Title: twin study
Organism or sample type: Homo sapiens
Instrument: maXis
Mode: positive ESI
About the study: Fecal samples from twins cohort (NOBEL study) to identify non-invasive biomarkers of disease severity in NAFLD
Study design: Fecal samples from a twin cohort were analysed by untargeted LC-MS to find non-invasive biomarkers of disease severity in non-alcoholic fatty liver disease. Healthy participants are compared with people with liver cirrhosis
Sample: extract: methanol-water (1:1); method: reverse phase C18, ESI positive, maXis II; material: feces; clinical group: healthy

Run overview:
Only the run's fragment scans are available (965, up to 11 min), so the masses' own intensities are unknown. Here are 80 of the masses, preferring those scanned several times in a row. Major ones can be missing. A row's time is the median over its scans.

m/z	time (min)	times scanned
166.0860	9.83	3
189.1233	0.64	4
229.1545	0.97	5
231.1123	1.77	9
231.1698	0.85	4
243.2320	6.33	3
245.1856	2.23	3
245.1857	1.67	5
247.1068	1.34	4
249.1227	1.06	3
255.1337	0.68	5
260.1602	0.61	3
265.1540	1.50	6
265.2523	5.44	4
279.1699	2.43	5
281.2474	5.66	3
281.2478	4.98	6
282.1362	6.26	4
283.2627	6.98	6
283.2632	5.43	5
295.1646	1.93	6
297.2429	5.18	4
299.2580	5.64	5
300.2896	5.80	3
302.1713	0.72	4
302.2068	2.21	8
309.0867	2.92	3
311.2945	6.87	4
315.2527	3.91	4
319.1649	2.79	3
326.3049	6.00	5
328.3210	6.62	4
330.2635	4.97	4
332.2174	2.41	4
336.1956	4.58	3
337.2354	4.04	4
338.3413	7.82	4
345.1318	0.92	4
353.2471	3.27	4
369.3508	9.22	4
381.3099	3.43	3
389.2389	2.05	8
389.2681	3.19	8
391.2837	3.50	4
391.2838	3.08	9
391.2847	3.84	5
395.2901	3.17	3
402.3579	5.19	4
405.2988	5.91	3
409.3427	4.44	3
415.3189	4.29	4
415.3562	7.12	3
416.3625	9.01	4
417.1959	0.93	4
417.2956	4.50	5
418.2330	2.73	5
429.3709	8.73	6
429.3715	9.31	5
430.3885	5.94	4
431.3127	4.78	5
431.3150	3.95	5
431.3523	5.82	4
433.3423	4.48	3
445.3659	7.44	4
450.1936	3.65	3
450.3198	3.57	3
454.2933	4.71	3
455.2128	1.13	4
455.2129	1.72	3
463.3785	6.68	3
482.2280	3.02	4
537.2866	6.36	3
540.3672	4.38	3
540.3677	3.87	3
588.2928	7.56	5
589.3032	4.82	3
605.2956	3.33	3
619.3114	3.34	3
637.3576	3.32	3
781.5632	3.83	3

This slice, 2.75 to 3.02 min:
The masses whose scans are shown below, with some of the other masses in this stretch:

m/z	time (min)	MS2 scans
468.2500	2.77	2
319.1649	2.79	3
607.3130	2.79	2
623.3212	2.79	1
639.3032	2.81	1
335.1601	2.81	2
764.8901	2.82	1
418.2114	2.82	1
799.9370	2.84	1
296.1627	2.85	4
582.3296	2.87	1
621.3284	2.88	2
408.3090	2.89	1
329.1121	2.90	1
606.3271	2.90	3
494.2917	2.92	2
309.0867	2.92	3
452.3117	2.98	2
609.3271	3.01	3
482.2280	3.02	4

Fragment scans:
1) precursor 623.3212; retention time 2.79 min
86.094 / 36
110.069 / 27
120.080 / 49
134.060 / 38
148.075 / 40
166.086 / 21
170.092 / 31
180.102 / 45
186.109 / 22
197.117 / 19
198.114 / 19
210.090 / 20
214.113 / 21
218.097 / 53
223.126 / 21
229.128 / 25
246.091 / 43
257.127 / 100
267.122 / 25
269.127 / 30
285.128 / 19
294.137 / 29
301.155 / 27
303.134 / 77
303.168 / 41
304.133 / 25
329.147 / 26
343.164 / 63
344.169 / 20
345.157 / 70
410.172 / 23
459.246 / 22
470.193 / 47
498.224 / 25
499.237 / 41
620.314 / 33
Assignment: Fragments with one fitting formula: 170.092 C7H12N3O2+, 166.086 C9H12NO2+, 120.080 C8H10N+.

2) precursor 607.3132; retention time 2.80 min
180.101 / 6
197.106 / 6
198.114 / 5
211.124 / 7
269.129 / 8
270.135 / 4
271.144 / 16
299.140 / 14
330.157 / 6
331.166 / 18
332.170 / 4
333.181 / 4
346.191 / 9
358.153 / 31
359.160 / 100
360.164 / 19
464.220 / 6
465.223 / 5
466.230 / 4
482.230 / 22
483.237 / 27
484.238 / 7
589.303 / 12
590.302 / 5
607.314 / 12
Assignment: Ion formula probably C33H43N4O7+. Estimated probability 0.74.
Peak formulas, by exact mass: 607.314 = precursor; 589.303 = C33H41N4O6+ loss of H2O; 483.237 = C28H35O7+ loss of C5H8N4; 482.230 = C31H32NO4+; 464.220 = C31H30NO3+; 359.160 = C19H23N2O5+; 358.153 = C22H20N3O2+; 346.191 = C22H24N3O+; 333.181 = C18H25N2O4+; 331.166 = C21H21N3O+•; 299.140 = C17H19N2O3+; 271.144 = C16H19N2O2+; 197.106 = C13H13N2+; 180.101 = C10H14NO2+

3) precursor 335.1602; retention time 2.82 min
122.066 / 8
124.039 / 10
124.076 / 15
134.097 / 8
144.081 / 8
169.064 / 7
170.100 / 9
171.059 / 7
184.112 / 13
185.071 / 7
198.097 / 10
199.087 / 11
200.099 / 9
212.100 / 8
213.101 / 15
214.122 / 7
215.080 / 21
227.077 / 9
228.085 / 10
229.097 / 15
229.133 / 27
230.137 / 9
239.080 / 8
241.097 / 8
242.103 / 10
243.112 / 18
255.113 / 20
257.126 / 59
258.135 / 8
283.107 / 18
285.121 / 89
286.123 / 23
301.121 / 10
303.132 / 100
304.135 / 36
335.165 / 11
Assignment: C17H23N2O5+; most likely C17H22N2O5 as [M+H]+. No structure assigned. Estimated probability 0.72.
Peak formulas, by exact mass: 303.132 = C16H19N2O4+ loss of CH4O; 283.107 = C16H15N2O3+; 255.113 = C15H15N2O2+; 243.112 = C14H15N2O2+ loss of C3H8O3; 241.097 = C14H13N2O2+; 239.080 = C14H11N2O2+; 229.133 = C14H17N2O+ loss of C3H6O4; 229.097 = C13H13N2O2+ loss of C4H10O3; 228.085 = C10H14NO5+ loss of C7H9N; 215.080 = C12H11N2O2+ loss of C5H12O3; 214.122 = C14H16NO+ loss of C3H7NO4; 199.087 = C12H11N2O+ loss of C5H12O4; 185.071 = C11H9N2O+ loss of C6H14O4; 184.112 = C13H14N+ loss of C4H9NO5; 169.064 = C12H9O+ loss of C5H14N2O4; 144.081 = C10H10N+ loss of C7H13NO5; 134.097 = C9H12N+; 124.076 = C7H10NO+; 124.039 = C6H6NO2+

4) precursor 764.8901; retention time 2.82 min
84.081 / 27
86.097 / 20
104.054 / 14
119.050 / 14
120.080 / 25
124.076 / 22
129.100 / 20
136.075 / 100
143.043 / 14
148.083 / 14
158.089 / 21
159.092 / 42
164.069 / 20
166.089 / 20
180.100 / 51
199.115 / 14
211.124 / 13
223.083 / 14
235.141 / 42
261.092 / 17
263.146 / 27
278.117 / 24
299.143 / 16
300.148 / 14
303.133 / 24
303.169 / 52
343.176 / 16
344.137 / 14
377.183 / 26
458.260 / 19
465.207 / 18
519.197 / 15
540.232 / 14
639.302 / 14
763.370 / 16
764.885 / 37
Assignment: Fragments with one fitting formula: 159.092 C10H11N2+, 124.076 C7H10NO+, 120.080 C8H10N+, 86.097 C5H12N+, 84.081 C5H10N+.

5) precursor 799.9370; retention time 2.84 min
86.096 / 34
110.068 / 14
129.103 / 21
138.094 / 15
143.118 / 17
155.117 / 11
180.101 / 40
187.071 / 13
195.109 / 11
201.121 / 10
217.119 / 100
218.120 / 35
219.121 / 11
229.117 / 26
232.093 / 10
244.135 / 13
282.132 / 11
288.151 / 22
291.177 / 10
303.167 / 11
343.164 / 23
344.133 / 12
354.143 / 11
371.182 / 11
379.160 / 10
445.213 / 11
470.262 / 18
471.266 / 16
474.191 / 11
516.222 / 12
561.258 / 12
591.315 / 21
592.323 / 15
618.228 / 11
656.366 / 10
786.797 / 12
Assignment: Fragments with one fitting formula: 143.118 C7H15N2O+, 86.096 C5H12N+.

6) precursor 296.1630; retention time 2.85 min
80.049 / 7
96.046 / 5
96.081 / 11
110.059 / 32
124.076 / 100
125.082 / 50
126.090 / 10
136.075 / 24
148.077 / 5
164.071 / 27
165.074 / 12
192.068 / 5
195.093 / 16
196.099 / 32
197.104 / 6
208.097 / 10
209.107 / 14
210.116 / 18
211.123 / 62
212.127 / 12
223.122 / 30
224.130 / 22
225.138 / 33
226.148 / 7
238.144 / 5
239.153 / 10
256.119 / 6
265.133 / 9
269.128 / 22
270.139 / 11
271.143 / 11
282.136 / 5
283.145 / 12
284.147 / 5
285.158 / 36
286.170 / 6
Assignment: Fragments with one fitting formula: 136.075 C8H10NO+, 125.082 C5H9N4+, 124.076 C7H10NO+, 96.081 C6H10N+, 80.049 C5H6N+.

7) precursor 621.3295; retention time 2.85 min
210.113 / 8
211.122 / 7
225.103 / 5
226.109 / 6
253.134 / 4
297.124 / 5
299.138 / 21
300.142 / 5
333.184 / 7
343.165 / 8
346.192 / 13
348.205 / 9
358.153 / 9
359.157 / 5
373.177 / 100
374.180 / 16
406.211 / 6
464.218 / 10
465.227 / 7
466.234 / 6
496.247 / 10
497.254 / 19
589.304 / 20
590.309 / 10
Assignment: Ion formula probably C34H45N4O7+. Estimated probability 0.74.
Peak formulas, by exact mass: 497.254 = C29H37O7+ loss of C5H8N4; 496.247 = C32H34NO4+; 466.234 = C26H32N3O5+ loss of C8H13NO2; 465.227 = C28H33O6+ loss of C6H12N4O; 464.218 = C26H30N3O5+ loss of C8H15NO2; 406.211 = C24H28N3O3+; 373.177 = C23H23N3O2+•; 359.157 = C14H23N4O7+; 358.153 = C22H20N3O2+; 348.205 = C22H26N3O+; 346.192 = C22H24N3O+; 343.165 = C19H23N2O4+; 333.184 = C23H25O2+; 299.138 = C17H19N2O3+; 297.124 = C17H17N2O3+; 211.122 = C14H15N2+; 210.113 = C11H16NO3+

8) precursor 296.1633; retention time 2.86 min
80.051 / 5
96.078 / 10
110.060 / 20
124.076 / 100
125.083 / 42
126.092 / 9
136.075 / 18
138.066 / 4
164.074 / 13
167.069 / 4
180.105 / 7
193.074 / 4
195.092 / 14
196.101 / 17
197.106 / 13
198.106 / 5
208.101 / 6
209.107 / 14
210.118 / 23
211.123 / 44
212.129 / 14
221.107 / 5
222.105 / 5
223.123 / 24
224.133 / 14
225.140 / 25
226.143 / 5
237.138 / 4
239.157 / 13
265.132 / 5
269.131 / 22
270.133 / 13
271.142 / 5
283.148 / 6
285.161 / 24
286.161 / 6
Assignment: Fragments with one fitting formula: 136.075 C8H10NO+, 124.076 C7H10NO+, 110.060 C6H8NO+.

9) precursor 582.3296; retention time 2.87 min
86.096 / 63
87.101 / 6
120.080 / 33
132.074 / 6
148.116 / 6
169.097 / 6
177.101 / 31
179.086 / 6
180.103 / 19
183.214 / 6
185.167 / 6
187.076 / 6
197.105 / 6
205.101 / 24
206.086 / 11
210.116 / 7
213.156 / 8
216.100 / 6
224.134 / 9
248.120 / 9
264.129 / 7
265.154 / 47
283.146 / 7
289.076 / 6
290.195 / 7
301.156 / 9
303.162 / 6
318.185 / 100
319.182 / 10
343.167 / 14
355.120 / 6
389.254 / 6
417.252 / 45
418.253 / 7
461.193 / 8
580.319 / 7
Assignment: Fragments with one fitting formula: 169.097 C8H13N2O2+, 120.080 C8H10N+, 86.096 C5H12N+.

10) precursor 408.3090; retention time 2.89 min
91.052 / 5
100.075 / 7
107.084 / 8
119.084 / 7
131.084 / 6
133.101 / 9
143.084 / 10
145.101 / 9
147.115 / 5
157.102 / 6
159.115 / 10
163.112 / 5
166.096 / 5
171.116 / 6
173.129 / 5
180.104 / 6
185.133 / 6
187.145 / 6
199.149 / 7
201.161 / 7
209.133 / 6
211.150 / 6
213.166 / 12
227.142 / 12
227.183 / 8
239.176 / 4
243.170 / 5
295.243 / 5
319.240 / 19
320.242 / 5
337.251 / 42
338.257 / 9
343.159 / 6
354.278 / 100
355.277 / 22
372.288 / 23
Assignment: C24H42NO4+; most likely C24H41NO4 as [M+H]+. No structure assigned. Estimated probability 0.88. Likely class: Steroids and steroid derivatives.
Peak formulas, by exact mass: 372.288 = C24H38NO2+ loss of 2 H2O; 354.278 = C24H36NO+ loss of 3 H2O; 337.251 = C24H33O+; 319.240 = C24H31+; 295.243 = C22H31+; 209.133 = C16H17+; 171.116 = C13H15+; 163.112 = C11H15O+; 145.101 = C11H13+; 143.084 = C11H11+; 133.101 = C10H13+; 100.075 = C5H10NO+
Candidates for C24H41NO4 [M+H]+, with the chance of each: CC(CCC(N)=O)C1CCC2C3C(O)CC4CC(O)CCC4(C)C3CC(O)C12C: 45%; CC(CCC(=O)O)C1CCC2C3C(O)CC4CC(N)CCC4(C)C3CC(O)C12C: 5%; none of these: 50%

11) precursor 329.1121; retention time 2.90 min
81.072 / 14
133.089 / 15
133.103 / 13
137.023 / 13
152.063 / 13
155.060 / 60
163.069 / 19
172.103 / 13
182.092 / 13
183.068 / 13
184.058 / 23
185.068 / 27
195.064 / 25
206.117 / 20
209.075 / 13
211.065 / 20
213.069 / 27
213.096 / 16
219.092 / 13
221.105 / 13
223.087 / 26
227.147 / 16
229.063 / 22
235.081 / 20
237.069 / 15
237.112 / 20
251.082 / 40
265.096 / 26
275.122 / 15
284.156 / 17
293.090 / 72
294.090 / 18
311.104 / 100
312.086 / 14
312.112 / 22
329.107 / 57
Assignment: Losses from the precursor: NH3 to 312.086, 2 H2O to 293.090, CH2O2 + H2O to 265.096.

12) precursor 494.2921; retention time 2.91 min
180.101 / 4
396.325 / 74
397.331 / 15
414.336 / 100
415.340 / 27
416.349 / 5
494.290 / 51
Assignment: C27H44NO5S+; most likely C27H43NO5S as [M+H]+. No structure assigned. Estimated probability 0.79.
Peak formulas, by exact mass: 494.290 = precursor; 414.336 = C27H44NO2+ loss of SO3; 396.325 = C27H42NO+ loss of H2O4S; 180.101 = C10H14NO2+

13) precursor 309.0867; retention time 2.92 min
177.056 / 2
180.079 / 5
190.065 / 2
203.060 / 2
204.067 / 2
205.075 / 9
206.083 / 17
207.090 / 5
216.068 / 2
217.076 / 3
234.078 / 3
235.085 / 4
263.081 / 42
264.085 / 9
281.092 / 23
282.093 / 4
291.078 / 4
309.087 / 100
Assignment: [M+H]+ of C17H12N2O4; best candidate, uncertain: Flazin, O=C(O)c1cc2c([nH]c3ccccc32)c(-c2ccc(CO)o2)n1. Estimated probability 0.52.
Peak formulas, by exact mass: 309.087 = precursor; 281.092 = C16H13N2O3+ loss of CO; 263.081 = C16H11N2O2+ loss of CH2O2; 235.085 = C15H11N2O+ loss of C2H2O3; 217.076 = C15H9N2+ loss of C2H4O4; 206.083 = C14H10N2+•; 205.075 = C14H9N2+ loss of C3H4O4; 190.065 = C14H8N+ loss of C3H5NO4; 180.079 = C13H10N+ loss of C4H3NO4
Candidates for C17H12N2O4 [M+H]+, with the chance of each: Flazin, O=C(O)c1cc2c([nH]c3ccccc32)c(-c2ccc(CO)o2)n1: 52%; O=C1c2ncccc2-c2[nH]c(=O)c3cc(CO)c(CO)cc3c21: 3%; none of these: 45%

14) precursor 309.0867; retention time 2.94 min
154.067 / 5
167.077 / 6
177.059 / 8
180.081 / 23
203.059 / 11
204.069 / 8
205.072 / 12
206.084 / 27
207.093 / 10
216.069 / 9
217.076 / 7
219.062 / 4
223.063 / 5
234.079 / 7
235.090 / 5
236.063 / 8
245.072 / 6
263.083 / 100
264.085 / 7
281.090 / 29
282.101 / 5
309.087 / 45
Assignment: Ion formula probably C17H13N2O4+. A better scan would help confirm this.

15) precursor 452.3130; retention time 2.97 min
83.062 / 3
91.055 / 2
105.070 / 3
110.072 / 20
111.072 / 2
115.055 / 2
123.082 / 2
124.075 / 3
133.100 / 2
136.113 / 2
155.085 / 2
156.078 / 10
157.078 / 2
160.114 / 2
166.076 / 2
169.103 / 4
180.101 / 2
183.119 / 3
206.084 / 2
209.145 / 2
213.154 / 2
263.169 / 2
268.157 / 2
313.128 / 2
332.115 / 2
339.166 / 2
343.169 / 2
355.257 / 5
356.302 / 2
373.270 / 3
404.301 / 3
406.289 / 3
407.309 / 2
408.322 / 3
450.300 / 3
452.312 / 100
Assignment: C24H42N3O5+; most likely C24H41N3O5 as [M+H]+. No structure assigned. A better scan would help confirm this. Estimated probability 0.81.
Peak formulas, by exact mass: 452.312 = precursor; 408.322 = C23H42N3O3+ loss of CO2; 373.270 = C19H37N2O5+ loss of C5H5N; 355.257 = C19H35N2O4+ loss of C5H7NO; 206.084 = C14H10N2+•; 180.101 = C10H14NO2+; 166.076 = C13H10+•; 155.085 = C12H11+; 124.075 = C7H10NO+; 115.055 = C9H7+; 110.072 = C5H8N3+; 105.070 = C8H9+; 91.055 = C7H7+
Candidates for C24H41N3O5 [M+H]+, with the chance of each: O=C(O)CCCCCCCCCCCCCCCCC(=O)NC(Cc1cnc[nH]1)C(=O)O (in silico): 10%; O=C(CCCCCCCC1OC1CCCCCCCCO)NC(Cc1cnc[nH]1)C(=O)O (in silico): 3%; none of these: 87%

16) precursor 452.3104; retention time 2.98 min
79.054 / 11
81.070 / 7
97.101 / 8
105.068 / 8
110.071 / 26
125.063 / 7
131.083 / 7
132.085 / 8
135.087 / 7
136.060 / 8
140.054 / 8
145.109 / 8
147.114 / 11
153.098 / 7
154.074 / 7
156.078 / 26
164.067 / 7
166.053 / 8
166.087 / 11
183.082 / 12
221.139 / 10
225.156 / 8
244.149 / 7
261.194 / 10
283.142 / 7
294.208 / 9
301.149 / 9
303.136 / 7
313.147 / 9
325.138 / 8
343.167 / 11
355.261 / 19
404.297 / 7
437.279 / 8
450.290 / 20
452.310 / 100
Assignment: The ion is C24H42N3O5+. A better scan would help confirm this.

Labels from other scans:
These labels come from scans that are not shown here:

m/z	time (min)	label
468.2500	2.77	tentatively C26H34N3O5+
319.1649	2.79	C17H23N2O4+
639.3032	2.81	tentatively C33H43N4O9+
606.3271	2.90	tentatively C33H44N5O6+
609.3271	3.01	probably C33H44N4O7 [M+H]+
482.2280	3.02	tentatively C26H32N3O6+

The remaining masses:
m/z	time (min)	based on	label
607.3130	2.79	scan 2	tentatively C33H43N4O7+
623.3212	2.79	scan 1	not assigned
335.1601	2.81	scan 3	probably C17H22N2O5 [M+H]+
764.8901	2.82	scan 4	not assigned
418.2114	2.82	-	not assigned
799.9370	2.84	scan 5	not assigned
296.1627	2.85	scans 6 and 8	not assigned
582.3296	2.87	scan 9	not assigned
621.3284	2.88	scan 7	tentatively C34H45N4O7+
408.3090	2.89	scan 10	probably C24H41NO4 [M+H]+
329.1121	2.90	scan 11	not assigned
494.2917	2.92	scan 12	probably C27H43NO5S [M+H]+
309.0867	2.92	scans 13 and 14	tentatively Flazin, C17H12N2O4 [M+H]+
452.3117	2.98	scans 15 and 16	probably C24H41N3O5 [M+H]+